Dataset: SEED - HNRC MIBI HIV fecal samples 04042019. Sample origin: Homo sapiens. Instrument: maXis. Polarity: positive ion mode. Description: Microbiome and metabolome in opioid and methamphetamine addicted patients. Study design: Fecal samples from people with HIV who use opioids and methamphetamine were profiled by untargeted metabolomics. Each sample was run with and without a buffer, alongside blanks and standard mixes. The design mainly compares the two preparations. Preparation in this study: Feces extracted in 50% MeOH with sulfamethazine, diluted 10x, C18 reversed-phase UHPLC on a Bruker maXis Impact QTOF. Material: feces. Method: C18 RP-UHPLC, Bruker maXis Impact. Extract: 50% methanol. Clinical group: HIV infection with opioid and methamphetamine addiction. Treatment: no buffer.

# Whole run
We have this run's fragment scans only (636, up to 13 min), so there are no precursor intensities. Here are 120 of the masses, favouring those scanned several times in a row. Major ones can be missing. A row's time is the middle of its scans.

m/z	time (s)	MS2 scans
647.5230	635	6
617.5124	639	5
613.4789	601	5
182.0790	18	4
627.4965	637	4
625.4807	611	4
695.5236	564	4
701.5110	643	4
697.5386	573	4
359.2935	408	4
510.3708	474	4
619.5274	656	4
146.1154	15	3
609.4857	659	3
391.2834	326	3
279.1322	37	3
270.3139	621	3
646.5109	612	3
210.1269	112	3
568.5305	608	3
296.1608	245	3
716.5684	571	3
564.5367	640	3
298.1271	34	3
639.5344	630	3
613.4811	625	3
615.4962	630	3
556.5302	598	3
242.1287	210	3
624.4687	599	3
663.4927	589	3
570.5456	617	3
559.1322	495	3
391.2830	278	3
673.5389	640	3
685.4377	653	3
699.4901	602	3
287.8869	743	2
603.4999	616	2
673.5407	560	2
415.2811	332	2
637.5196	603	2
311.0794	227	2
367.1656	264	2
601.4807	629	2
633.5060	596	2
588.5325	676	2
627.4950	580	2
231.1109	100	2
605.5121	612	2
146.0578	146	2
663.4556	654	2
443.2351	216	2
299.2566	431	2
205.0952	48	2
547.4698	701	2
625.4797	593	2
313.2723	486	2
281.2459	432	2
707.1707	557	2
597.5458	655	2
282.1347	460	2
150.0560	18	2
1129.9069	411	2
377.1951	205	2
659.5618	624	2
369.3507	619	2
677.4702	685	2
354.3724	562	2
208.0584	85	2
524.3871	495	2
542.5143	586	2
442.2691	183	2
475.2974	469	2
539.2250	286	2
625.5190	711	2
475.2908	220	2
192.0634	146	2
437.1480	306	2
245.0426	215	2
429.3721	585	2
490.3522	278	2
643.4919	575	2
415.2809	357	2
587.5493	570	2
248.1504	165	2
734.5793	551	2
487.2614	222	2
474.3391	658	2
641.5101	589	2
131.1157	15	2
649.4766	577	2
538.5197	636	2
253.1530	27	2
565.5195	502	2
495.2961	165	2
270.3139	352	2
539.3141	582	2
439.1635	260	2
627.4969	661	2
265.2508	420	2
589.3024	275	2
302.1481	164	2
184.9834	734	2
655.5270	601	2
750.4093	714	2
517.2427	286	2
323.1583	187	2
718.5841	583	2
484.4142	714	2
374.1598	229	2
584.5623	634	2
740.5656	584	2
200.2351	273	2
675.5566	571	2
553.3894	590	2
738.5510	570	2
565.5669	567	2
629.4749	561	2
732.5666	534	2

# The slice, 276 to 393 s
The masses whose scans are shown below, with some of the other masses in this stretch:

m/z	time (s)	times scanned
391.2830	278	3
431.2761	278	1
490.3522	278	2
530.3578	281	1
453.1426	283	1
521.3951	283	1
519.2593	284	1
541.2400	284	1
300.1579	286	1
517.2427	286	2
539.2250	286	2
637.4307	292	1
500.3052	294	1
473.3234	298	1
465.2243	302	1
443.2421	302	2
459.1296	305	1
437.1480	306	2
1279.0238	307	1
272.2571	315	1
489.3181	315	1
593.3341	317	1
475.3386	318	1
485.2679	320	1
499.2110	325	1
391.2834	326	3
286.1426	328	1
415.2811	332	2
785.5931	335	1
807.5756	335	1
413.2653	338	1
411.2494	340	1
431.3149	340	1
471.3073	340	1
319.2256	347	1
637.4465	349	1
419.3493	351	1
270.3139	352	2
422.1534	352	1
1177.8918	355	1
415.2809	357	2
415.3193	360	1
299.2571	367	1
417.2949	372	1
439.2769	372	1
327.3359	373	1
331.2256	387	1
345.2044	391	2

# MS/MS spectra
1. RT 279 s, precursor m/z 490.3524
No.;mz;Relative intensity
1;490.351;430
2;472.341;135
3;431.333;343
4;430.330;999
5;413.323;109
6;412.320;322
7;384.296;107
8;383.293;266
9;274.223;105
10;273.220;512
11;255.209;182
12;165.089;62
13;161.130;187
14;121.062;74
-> Likely formula C29H47NO5 ([M+H]+, ion C29H48NO5+). Likely class: Steroids and steroid derivatives.
Peak assignments: 121.062 C8H9O+ | 161.130 C12H17+ | 165.089 C10H13O2+ | 255.209 C19H27+ | 273.220 C19H29O+ | 383.293 C26H39O2+ | 412.320 C27H42NO2+ | 430.330 C27H44NO3+ | 490.351 C29H48NO5+ (precursor)
Candidates for C29H47NO5 [M+H]+, with the chance of each: CC(=O)OC1CC(CO)CNC12OC1CC3C4CCC5CC(O)CCC5(C)C4CCC3(C)C1C2C (in silico) (0.15) | CC(=O)OC1CCC2(C)C(CCC3C2CCC2(C)C3CC3OC4(NCC(CO)CC4O)C(C)C32)C1 (in silico) (0.03) | not listed (0.82)

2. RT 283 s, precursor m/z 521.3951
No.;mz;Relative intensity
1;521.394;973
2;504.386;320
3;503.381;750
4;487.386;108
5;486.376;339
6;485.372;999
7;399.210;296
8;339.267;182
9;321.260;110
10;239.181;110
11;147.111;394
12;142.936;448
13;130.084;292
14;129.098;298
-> Tentatively Lys-CDCA, CC(CCC(=O)NC(CCCCN)C(=O)O)C1CCC2C3C(O)CC4CC(O)CCC4(C)C3CCC12C or a related isomer (C30H52N2O5, [M+H]+). Likely class: Steroids and steroid derivatives.
Peak assignments: 130.084 C6H12NO2+ | 147.111 C6H15N2O2+ | 321.260 C17H37O5+ | 485.372 C30H49N2O3+ | 503.381 C30H51N2O4+ | 521.394 C30H53N2O5+ (precursor)
Candidates for C30H52N2O5 [M+H]+, with the chance of each: Lys-CDCA, CC(CCC(=O)NC(CCCCN)C(=O)O)C1CCC2C3C(O)CC4CC(O)CCC4(C)C3CCC12C (0.12) | Lys-DCA, CC(CCC(=O)NC(CCCCN)C(=O)O)C1CCC2C3CCC4CC(O)CCC4(C)C3CC(O)C12C (0.07) | CC(CCC(=O)NCCCCC(N)C(=O)O)C1CCC2C3C(O)CC4CC(O)CCC4(C)C3CCC12C (in silico) (0.04) | not listed (0.77)

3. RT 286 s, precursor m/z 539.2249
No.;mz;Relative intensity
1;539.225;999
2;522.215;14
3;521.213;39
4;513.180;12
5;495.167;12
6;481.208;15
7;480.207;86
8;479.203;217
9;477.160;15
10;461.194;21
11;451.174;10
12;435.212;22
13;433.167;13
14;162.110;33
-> Likely formula C28H36O9 ([M+Na]+, ion C28H36NaO9+).
Peak assignments: 461.194 C28H29O6+ | 479.203 C28H31O7+ | 521.213 C28H34NaO8+ | 539.225 C28H36NaO9+ (precursor)

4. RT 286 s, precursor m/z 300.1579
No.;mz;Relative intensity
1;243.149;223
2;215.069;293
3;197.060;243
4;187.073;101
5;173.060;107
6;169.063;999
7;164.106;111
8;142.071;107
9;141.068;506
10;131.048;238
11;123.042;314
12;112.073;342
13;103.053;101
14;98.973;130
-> Tentatively O=C(C=CC=CC=Cc1ccc(O)c(O)c1)N1CCCCC1 (C18H21NO3, [M+H]+).
Peak assignments: 103.053 C8H7+ | 112.073 C6H10NO+ | 123.042 C7H7O2+ | 131.048 C9H7O+ | 141.068 C11H9+ | 164.106 C10H14NO+ | 169.063 C12H9O+ | 187.073 C12H11O2+ | 215.069 C13H11O3+
Candidates for C18H21NO3 [M+H]+, with the chance of each: O=C(C=CC=CC=Cc1ccc(O)c(O)c1)N1CCCCC1 (0.65) | not listed (0.35)

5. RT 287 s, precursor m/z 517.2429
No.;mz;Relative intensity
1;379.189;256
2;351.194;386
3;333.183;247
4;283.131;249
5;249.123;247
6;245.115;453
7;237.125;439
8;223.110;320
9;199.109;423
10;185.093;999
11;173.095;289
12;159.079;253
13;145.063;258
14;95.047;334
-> Appears at about the same time as scan 3, and the two masses fit one molecule, C28H36O9, as [M+Na]+ there and [M+H]+ here. The ion is then C28H37O9+.
Peak assignments: 95.047 C6H7O+ | 145.063 C10H9O+ | 159.079 C11H11O+ | 173.095 C12H13O+ | 185.093 C13H13O+ | 199.109 C14H15O+ | 223.110 C16H15O+ | 237.125 C17H17O+ | 245.115 C15H17O3+ | 249.123 C18H17O+ | 283.131 C18H19O3+ | 333.183 C23H25O2+

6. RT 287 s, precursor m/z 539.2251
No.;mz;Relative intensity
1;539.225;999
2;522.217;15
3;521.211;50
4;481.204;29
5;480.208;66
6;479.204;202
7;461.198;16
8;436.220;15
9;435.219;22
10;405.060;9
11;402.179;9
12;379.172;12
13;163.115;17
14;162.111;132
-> Tentative composition C28H36NaO9+.
Peak assignments: 379.172 C20H27O7+ | 479.204 C28H31O7+ | 521.211 C28H34NaO8+ | 539.225 C28H36NaO9+ (precursor)

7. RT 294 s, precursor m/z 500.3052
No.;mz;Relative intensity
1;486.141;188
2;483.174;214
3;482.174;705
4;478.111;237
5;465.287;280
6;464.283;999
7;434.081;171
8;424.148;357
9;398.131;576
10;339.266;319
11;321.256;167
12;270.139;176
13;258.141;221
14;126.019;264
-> Tentative composition C26H46NO6S+.

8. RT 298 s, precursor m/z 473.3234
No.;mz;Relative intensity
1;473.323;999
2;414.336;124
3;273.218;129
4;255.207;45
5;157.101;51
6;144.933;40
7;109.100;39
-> Likely formula C27H46O5 ([M+Na]+, ion C27H46NaO5+). Likely class: Steroids and steroid derivatives. This ion alone may not settle the call.
Peak assignments: 109.100 C8H13+ | 157.101 C12H13+ | 473.323 C27H46NaO5+ (precursor)

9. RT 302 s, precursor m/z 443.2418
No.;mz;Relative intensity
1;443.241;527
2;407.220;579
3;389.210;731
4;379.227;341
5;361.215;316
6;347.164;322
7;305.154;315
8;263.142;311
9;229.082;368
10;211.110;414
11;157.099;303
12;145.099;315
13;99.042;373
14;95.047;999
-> Likely formula C26H34O6 ([M+H]+, ion C26H35O6+).
Peak assignments: 95.047 C6H7O+ | 99.042 C5H7O2+ | 145.099 C11H13+ | 157.099 C12H13+ | 211.110 C15H15O+ | 229.082 C14H13O3+ | 263.142 C19H19O+ | 361.215 C25H29O2+ | 389.210 C26H29O3+ | 407.220 C26H31O4+ | 443.241 C26H35O6+ (precursor)
Candidates for C26H34O6 [M+H]+, with the chance of each: CC12C(=O)CC3C(C)(C1=CCC2c1ccoc1)C(O)C1OCC2(C)C(O)CC(O)C3(C)C12 (0.18) | CC12CCC3C(C)(C(=O)CC4C(C)(C)C(O)CC(O)C34C)C1=CC(=O)OC2c1ccoc1 (in silico) (0.03) | not listed (0.79)

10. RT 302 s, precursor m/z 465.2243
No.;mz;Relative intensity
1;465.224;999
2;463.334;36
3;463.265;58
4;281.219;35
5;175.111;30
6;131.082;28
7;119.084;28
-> Comes out with scan 9, and the two masses fit one molecule, C26H34O6, as [M+H]+ there and [M+Na]+ here. The ion is then C26H34NaO6+.

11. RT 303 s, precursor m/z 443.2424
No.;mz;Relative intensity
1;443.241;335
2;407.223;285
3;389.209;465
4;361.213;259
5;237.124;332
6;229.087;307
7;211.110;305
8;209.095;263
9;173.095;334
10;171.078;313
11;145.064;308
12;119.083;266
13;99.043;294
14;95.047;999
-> Composition C26H35O6+; not identified further.
Peak assignments: 95.047 C6H7O+ | 99.043 C5H7O2+ | 119.083 C9H11+ | 145.064 C10H9O+ | 171.078 C12H11O+ | 173.095 C12H13O+ | 209.095 C15H13O+ | 211.110 C15H15O+ | 237.124 C17H17O+ | 361.213 C25H29O2+ | 389.209 C26H29O3+ | 443.241 C26H35O6+ (precursor)

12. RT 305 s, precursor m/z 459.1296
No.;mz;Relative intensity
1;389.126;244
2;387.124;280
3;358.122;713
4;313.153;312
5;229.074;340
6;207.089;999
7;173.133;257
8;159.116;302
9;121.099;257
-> Tentative composition C22H21ClN6NaO2+. Likely class: Benzene and substituted derivatives.
Peak assignments: 159.116 C12H15+ | 389.126 C21H18ClN6+

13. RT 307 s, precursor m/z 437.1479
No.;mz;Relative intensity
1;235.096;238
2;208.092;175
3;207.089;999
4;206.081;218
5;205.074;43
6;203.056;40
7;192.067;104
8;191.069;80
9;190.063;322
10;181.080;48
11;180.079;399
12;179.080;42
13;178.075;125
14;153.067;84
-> Putatively Losartan carboxylic acid (C22H21ClN6O2, [M+H]+): CCCCc1nc(Cl)c(C(=O)O)n1Cc1ccc(-c2ccccc2-c2nn[nH]n2)cc1. Class: Benzenoids > Benzene and substituted derivatives.
Peak assignments: 180.079 C13H10N+ | 190.063 C14H8N+

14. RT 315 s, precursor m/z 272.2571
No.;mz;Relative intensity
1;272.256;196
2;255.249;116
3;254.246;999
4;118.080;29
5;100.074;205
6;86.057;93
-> Likely formula C16H33NO2 ([M+H]+, ion C16H34NO2+).
Peak assignments: 100.074 C5H10NO+ | 254.246 C16H32NO+ | 272.256 C16H34NO2+ (precursor)
Candidates for C16H33NO2 [M+H]+, with the chance of each: CCCCCCCCCCCCN1CCOC(O)C1 (in silico) (0.11) | not listed (0.89)

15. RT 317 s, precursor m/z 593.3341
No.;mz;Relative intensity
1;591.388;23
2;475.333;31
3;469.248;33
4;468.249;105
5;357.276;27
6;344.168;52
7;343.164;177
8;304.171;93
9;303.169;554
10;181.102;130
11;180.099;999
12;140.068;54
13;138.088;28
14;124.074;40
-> Tentatively Urobilinogen, CCC1=C(C)C(Cc2[nH]c(Cc3[nH]c(CC4NC(=O)C(C)=C4CC)c(C)c3CCC(=O)O)c(CCC(=O)O)c2C)NC1=O (C33H44N4O6, [M+H]+). Likely class: Tetrapyrroles and derivatives.
Peak assignments: 124.074 C7H10NO+ | 180.099 C10H14NO2+ | 468.249 C31H34NO3+
Candidates for C33H44N4O6 [M+H]+, with the chance of each: Urobilinogen, CCC1=C(C)C(Cc2[nH]c(Cc3[nH]c(CC4NC(=O)C(C)=C4CC)c(C)c3CCC(=O)O)c(CCC(=O)O)c2C)NC1=O (0.64) | CCC1=C(C)C(Cc2[nH]c(Cc3[nH]c(CC4NC(=O)C(CC)=C4C)c(C)c3CCC(=O)O)c(CCC(=O)O)c2C)NC1=O (0.06) | not listed (0.30)

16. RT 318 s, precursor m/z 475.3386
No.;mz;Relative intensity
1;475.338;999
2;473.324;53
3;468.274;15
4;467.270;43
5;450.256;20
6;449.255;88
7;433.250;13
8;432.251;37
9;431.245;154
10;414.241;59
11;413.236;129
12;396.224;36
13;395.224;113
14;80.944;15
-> Composition C27H48NaO5+; not identified further. This ion alone may not settle the call.

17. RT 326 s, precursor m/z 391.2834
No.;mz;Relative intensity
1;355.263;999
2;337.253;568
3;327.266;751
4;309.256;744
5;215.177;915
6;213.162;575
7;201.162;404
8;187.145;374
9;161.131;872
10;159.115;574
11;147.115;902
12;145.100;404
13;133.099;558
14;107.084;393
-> 12-Ketolithocholic acid, C24H38O4, [M+H]+, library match (level 2). SMILES CC(CCC(=O)O)C1CCC2C3CCC4CC(O)CCC4(C)C3CC(=O)C12C. Compound class: Steroids and steroid derivatives.
Peak assignments: 107.084 C8H11+ | 133.099 C10H13+ | 145.100 C11H13+ | 147.115 C11H15+ | 159.115 C12H15+ | 161.131 C12H17+ | 187.145 C14H19+ | 201.162 C15H21+ | 213.162 C16H21+ | 215.177 C16H23+ | 309.256 C23H33+ | 327.266 C23H35O+

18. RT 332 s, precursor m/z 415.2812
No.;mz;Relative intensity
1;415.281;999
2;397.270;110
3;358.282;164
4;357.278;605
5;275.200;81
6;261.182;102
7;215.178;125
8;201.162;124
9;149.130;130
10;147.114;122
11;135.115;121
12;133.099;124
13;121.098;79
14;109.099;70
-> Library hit: ChenoDeoxyCholic acid; C24H40O4; [M+Na]+; CC(CCC(=O)O)C1CCC2C3C(O)CC4CC(O)CCC4(C)C3CCC12C. Ambiguous: Isodeoxycholic acid (CC(CCC(=O)O)C1CCC2C3C(O)CC4CCCCC4(C)C3CC(O)C12C) fits too. Belongs to Lipids and lipid-like molecules / Steroids and steroid derivatives.
Peak assignments: 135.115 C10H15+ | 149.130 C11H17+ | 201.162 C15H21+ | 215.178 C16H23+ | 261.182 C17H25O2+ | 275.200 C18H27O2+ | 357.278 C24H37O2+ | 397.270 C24H38NaO3+ | 415.281 C24H40NaO4+ (precursor)

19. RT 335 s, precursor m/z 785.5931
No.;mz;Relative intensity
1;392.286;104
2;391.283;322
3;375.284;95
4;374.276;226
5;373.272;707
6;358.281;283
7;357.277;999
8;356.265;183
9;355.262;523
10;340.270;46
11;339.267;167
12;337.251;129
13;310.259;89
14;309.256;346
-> Comes out with scan 18, and together they fit one molecule, C24H40O4, as [M+Na]+ there and [2M+H]+ here. So this ion is probably C48H81O8+.
Peak assignments: 309.256 C23H33+ | 337.251 C24H33O+ | 339.267 C24H35O+ | 355.262 C24H35O2+ | 357.277 C24H37O2+ | 373.272 C24H37O3+ | 375.284 C24H39O3+ | 391.283 C24H39O4+

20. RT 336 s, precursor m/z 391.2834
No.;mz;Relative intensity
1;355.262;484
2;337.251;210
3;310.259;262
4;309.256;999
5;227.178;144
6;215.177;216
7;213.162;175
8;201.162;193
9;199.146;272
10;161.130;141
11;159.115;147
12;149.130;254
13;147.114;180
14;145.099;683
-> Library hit: 12-Ketolithocholic acid; C24H38O4; [M+H]+; C(CC(=O)O)C(C)C1CCC2C3CCC4CC(O)CCC4(C)C3CC(=O)C12C. Class: Lipids and lipid-like molecules > Steroids and steroid derivatives.
Peak assignments: 145.099 C11H13+ | 147.114 C11H15+ | 149.130 C11H17+ | 159.115 C12H15+ | 161.130 C12H17+ | 199.146 C15H19+ | 201.162 C15H21+ | 213.162 C16H21+ | 215.177 C16H23+ | 227.178 C17H23+ | 309.256 C23H33+ | 337.251 C24H33O+ | 355.262 C24H35O2+

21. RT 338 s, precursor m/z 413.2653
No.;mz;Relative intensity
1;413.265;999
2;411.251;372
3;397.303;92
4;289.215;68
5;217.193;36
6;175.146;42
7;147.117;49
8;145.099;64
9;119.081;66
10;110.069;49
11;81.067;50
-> Composition C24H38NaO4+; not identified further. This scan alone may not settle the call.

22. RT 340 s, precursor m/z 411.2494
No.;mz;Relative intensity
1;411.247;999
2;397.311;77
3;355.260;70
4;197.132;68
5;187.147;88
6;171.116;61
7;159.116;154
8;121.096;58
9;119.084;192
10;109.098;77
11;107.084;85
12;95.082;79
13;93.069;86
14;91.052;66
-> Likely formula C24H36O4 ([M+Na]+, ion C24H36NaO4+). Likely class: Steroids and steroid derivatives. This scan alone may not settle the call.
Peak assignments: 93.069 C7H9+ | 107.084 C8H11+ | 119.084 C9H11+ | 159.116 C12H15+ | 171.116 C13H15+ | 187.147 C14H19+ | 197.132 C15H17+ | 411.247 C24H36NaO4+ (precursor)
Candidates for C24H36O4 [M+Na]+, with the chance of each: 3,12-Diketocholanic acid, CC(CCC(=O)O)C1CCC2C3CCC4CC(=O)CCC4(C)C3CC(=O)C12C (0.32) | 7alpha-hydroxy-3-oxochol-4-en-24-oate, CC(CCC(=O)O)C1CCC2C3C(O)CC4=CC(=O)CCC4(C)C3CCC12C (0.13) | 3,6-Diketocholanic acid, CC(CCC(=O)O)C1CCC2C3CC(=O)C4CC(=O)CCC4(C)C3CCC12C (0.07) | CC(CCC(=O)O)C1CC(=O)C2=C3CCC4CC(O)CCC4(C)C3CCC21C (0.04) | not listed (0.44)

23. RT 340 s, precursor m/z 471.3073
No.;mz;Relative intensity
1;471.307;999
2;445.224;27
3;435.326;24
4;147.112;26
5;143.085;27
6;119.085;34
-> Tentatively Chaxalactin C, CCC=CC1CC=CC=CC(OC)C(O)C(O)C(C)C=CCC(C)C=CC=C(C)C=CC(=O)O1 (C29H42O5, [M+H]+).

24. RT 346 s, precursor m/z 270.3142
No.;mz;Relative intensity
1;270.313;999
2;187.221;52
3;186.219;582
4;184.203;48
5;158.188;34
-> Composition C18H40N+; not identified further. Likely class: Organonitrogen compounds.
Peak assignments: 158.188 C10H24N+ | 184.203 C12H26N+ | 186.219 C12H28N+ | 270.313 C18H40N+ (precursor)

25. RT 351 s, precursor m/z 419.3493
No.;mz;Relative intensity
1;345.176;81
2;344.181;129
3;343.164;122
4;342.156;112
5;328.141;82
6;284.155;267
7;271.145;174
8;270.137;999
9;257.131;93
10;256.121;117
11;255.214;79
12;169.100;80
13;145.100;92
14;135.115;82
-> Tentative composition C27H47O3+. Some main peaks are unassigned, so the spectrum may be mixed.

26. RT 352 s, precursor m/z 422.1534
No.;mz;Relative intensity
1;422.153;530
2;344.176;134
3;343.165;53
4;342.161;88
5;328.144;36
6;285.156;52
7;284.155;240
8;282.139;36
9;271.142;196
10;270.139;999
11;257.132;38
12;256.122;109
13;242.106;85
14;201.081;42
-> Tentatively CC(C)c1nc(N(C)S(C)(=O)=O)nc(-c2ccc(F)cc2)c1C=CC1OCCO1 or a related isomer (C20H24FN3O4S, [M+H]+).
Peak assignments: 201.081 C12H10FN2+ | 242.106 C14H13FN3+ | 344.176 C19H23FN3O2+ | 422.153 C20H25FN3O4S+ (precursor)

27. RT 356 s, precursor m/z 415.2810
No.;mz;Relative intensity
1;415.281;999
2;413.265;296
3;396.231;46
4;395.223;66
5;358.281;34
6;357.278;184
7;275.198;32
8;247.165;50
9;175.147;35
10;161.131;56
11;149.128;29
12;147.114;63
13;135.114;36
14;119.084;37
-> Composition C24H40NaO4+; not identified further.

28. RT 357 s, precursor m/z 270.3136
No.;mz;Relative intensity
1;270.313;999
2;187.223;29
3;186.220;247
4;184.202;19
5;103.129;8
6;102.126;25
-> Tentative composition C18H40N+.
Peak assignments: 102.126 C6H16N+ | 184.202 C12H26N+ | 186.220 C12H28N+ | 270.313 C18H40N+ (precursor)

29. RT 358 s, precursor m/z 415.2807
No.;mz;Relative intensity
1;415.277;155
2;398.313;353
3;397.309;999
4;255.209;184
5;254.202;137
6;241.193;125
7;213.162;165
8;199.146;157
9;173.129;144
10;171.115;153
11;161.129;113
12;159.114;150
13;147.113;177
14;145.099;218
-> Composition C24H40NaO4+; not identified further. Likely class: Steroids and steroid derivatives.
Peak assignments: 145.099 C11H13+ | 171.115 C13H15+ | 199.146 C15H19+ | 213.162 C16H21+ | 241.193 C18H25+ | 255.209 C19H27+ | 415.277 C24H40NaO4+ (precursor)

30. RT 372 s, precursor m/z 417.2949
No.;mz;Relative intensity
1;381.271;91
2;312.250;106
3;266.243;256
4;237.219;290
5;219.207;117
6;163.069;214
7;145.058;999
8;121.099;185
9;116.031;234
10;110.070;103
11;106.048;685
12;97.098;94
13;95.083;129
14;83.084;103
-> Likely formula C21H40N2O6 ([M+H]+, ion C21H41N2O6+). Likely class: Carboxylic acids and derivatives. This scan alone may not settle the call.
Peak assignments: 83.084 C6H11+ | 95.083 C7H11+ | 106.048 C3H8NO3+ | 121.099 C9H13+ | 145.058 C5H9N2O3+ | 163.069 C5H11N2O4+ | 219.207 C16H27+ | 237.219 C16H29O+ | 266.243 C17H32NO+ | 312.250 C18H34NO3+ | 381.271 C21H37N2O4+
Candidates for C21H40N2O6 [M+H]+, with the chance of each: CCCCCCCCCCCCCC(O)CC(=O)NCC(=O)NC(CO)C(=O)O (in silico) (0.12) | CC(C)CCCCCCCCCCC(O)CC(=O)NCC(=O)NC(CO)C(=O)O (in silico) (0.05) | not listed (0.83)

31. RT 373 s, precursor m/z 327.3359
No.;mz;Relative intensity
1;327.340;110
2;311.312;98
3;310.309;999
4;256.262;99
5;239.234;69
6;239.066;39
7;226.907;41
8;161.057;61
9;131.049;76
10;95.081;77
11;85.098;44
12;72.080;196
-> Likely formula C20H42N2O ([M+H]+, ion C20H43N2O+). Likely class: Fatty Acyls.
Peak assignments: 72.080 C4H10N+ | 239.234 C16H31O+ | 256.262 C16H34NO+ | 310.309 C20H40NO+

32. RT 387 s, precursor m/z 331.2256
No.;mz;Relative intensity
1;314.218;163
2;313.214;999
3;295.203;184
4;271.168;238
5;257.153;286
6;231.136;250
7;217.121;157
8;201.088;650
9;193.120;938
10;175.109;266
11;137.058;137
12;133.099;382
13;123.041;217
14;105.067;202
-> Tentatively 11-Hydroxy-THC, CCCCCc1cc(O)c2c(c1)OC(C)(C)C1CCC(CO)=CC21 or a related isomer (C21H30O3, [M+H]+).
Peak assignments: 105.067 C8H9+ | 123.041 C7H7O2+ | 133.099 C10H13+ | 137.058 C8H9O2+ | 175.109 C12H15O+ | 193.120 C12H17O2+ | 201.088 C13H13O2+ | 217.121 C14H17O2+ | 231.136 C15H19O2+ | 257.153 C17H21O2+ | 271.168 C18H23O2+ | 295.203 C21H27O+ | 313.214 C21H29O2+
Candidates for C21H30O3 [M+H]+, with the chance of each: 11-Hydroxy-THC, CCCCCc1cc(O)c2c(c1)OC(C)(C)C1CCC(CO)=CC21 (0.37) | 7-Hydroxycannabidiol, C=C(C)C1CCC(CO)=CC1c1c(O)cc(CCCCC)cc1O (0.18) | 8-Hydroxy-delta-9-THC, CCCCCc1cc(O)c2c(c1)OC(C)(C)C1CC(O)C(C)=CC21 (0.11) | 6beta-hydroxycannabidiol, C=C(C)C1CC(O)C(C)=CC1c1c(O)cc(CCCCC)cc1O (0.09) | CCCCCc1cc(O)c2c(c1)OC(C)(C)C1CC=C(C)C(O)C21 (0.04) | not listed (0.21)

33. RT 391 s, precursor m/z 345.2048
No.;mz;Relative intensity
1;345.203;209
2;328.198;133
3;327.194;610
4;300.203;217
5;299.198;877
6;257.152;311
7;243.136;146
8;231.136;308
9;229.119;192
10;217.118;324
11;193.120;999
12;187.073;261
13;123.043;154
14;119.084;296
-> C21H28O4, [M+H]+: 11-Nor-9-carboxy-.DELTA.9-THC or an isomer (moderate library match). CCCCCc1cc(O)c2c(c1)OC(C)(C)C1CCC(C(=O)O)=CC21. Class: Organoheterocyclic compounds > Benzopyrans.
Peak assignments: 119.084 C9H11+ | 123.043 C7H7O2+ | 187.073 C12H11O2+ | 193.120 C12H17O2+ | 217.118 C14H17O2+ | 229.119 C15H17O2+ | 231.136 C15H19O2+ | 257.152 C17H21O2+ | 299.198 C20H27O2+ | 327.194 C21H27O3+ | 345.203 C21H29O4+ (precursor)

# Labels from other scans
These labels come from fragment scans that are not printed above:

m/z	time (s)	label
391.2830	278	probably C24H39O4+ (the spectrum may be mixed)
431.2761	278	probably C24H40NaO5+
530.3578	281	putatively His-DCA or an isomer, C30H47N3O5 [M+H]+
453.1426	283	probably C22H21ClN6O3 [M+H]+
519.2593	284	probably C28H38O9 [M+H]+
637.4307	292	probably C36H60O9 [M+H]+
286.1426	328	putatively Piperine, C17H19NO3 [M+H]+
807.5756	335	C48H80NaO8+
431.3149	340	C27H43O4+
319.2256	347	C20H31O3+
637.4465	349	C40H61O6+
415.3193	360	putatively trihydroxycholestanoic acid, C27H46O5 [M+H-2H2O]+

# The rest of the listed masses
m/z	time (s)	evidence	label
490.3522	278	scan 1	probably C29H47NO5 [M+H]+
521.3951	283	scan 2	tentatively Lys-CDCA or an isomer, C30H52N2O5 [M+H]+
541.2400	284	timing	probably [M+Na]+ of the molecule that gives 519.2593 (C28H38O9)
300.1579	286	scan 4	tentatively O=C(C=CC=CC=Cc1ccc(O)c(O)c1)N1CCCCC1, C18H21NO3 [M+H]+
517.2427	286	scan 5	probably C28H36O9 [M+H]+
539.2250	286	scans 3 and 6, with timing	probably [M+Na]+ of the molecule that gives 517.2427 (C28H36O9)
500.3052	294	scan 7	tentatively C26H46NO6S+
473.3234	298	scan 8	probably C27H46O5 [M+Na]+
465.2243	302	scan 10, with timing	probably [M+Na]+ of the molecule that gives 443.2421 (C26H34O6)
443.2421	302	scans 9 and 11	probably C26H34O6 [M+H]+
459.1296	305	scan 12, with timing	probably [M+Na]+ of the molecule that gives 437.1480 (putatively Losartan carboxylic acid)
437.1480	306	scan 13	putatively Losartan carboxylic acid, C22H21ClN6O2 [M+H]+
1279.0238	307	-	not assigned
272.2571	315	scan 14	probably C16H33NO2 [M+H]+
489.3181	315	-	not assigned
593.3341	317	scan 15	tentatively Urobilinogen, C33H44N4O6 [M+H]+
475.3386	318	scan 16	probably C27H48NaO5+
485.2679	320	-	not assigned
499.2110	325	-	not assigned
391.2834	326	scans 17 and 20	putatively 12-Ketolithocholic acid, C24H38O4 [M+H]+
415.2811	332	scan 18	putatively ChenoDeoxyCholic acid or an isomer, C24H40O4 [M+Na]+
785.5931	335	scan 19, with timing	probably [2M+H]+ of the molecule that gives 415.2811 (putatively ChenoDeoxyCholic acid or an isomer)
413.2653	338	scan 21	probably C24H38NaO4+
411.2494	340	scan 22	probably C24H36O4 [M+Na]+
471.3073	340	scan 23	tentatively Chaxalactin C, C29H42O5 [M+H]+
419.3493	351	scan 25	tentatively C27H47O3+ (the spectrum may be mixed)
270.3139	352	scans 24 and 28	C18H40N+
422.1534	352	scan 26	tentatively CC(C)c1nc(N(C)S(C)(=O)=O)nc(-c2ccc(F)cc2)c1C=CC1OCCO1 or an isomer, C20H24FN3O4S [M+H]+
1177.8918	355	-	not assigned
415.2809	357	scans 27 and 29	probably C24H40NaO4+
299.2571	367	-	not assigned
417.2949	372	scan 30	probably C21H40N2O6 [M+H]+
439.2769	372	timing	probably [M+Na]+ of the molecule that gives 417.2949 (C21H40N2O6)
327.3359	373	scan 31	probably C20H42N2O [M+H]+
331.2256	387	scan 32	tentatively 11-Hydroxy-THC or an isomer, C21H30O3 [M+H]+
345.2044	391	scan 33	tentatively 11-Nor-9-carboxy-.DELTA.9-THC or an isomer, C21H28O4 [M+H]+

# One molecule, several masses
- At 284 s, 2 masses probably come from one molecule, C28H38O9: 519.2593 [M+H]+ and 541.2400 [M+Na]+.
- At 286 s, 2 masses probably come from one molecule, C28H36O9: 517.2427 [M+H]+ and 539.2250 [M+Na]+.
- At 302 s, 2 masses probably come from one molecule, C26H34O6: 443.2421 [M+H]+ and 465.2243 [M+Na]+.
- At 306 s, 2 masses probably come from one molecule, putatively Losartan carboxylic acid (C22H21ClN6O2): 437.1480 [M+H]+ and 459.1296 [M+Na]+.
- At 332 s, 2 masses probably come from one molecule, putatively ChenoDeoxyCholic acid or an isomer (C24H40O4): 415.2811 [M+Na]+ and 785.5931 [2M+H]+.
- At 372 s, 2 masses probably come from one molecule, C21H40N2O6: 417.2949 [M+H]+ and 439.2769 [M+Na]+.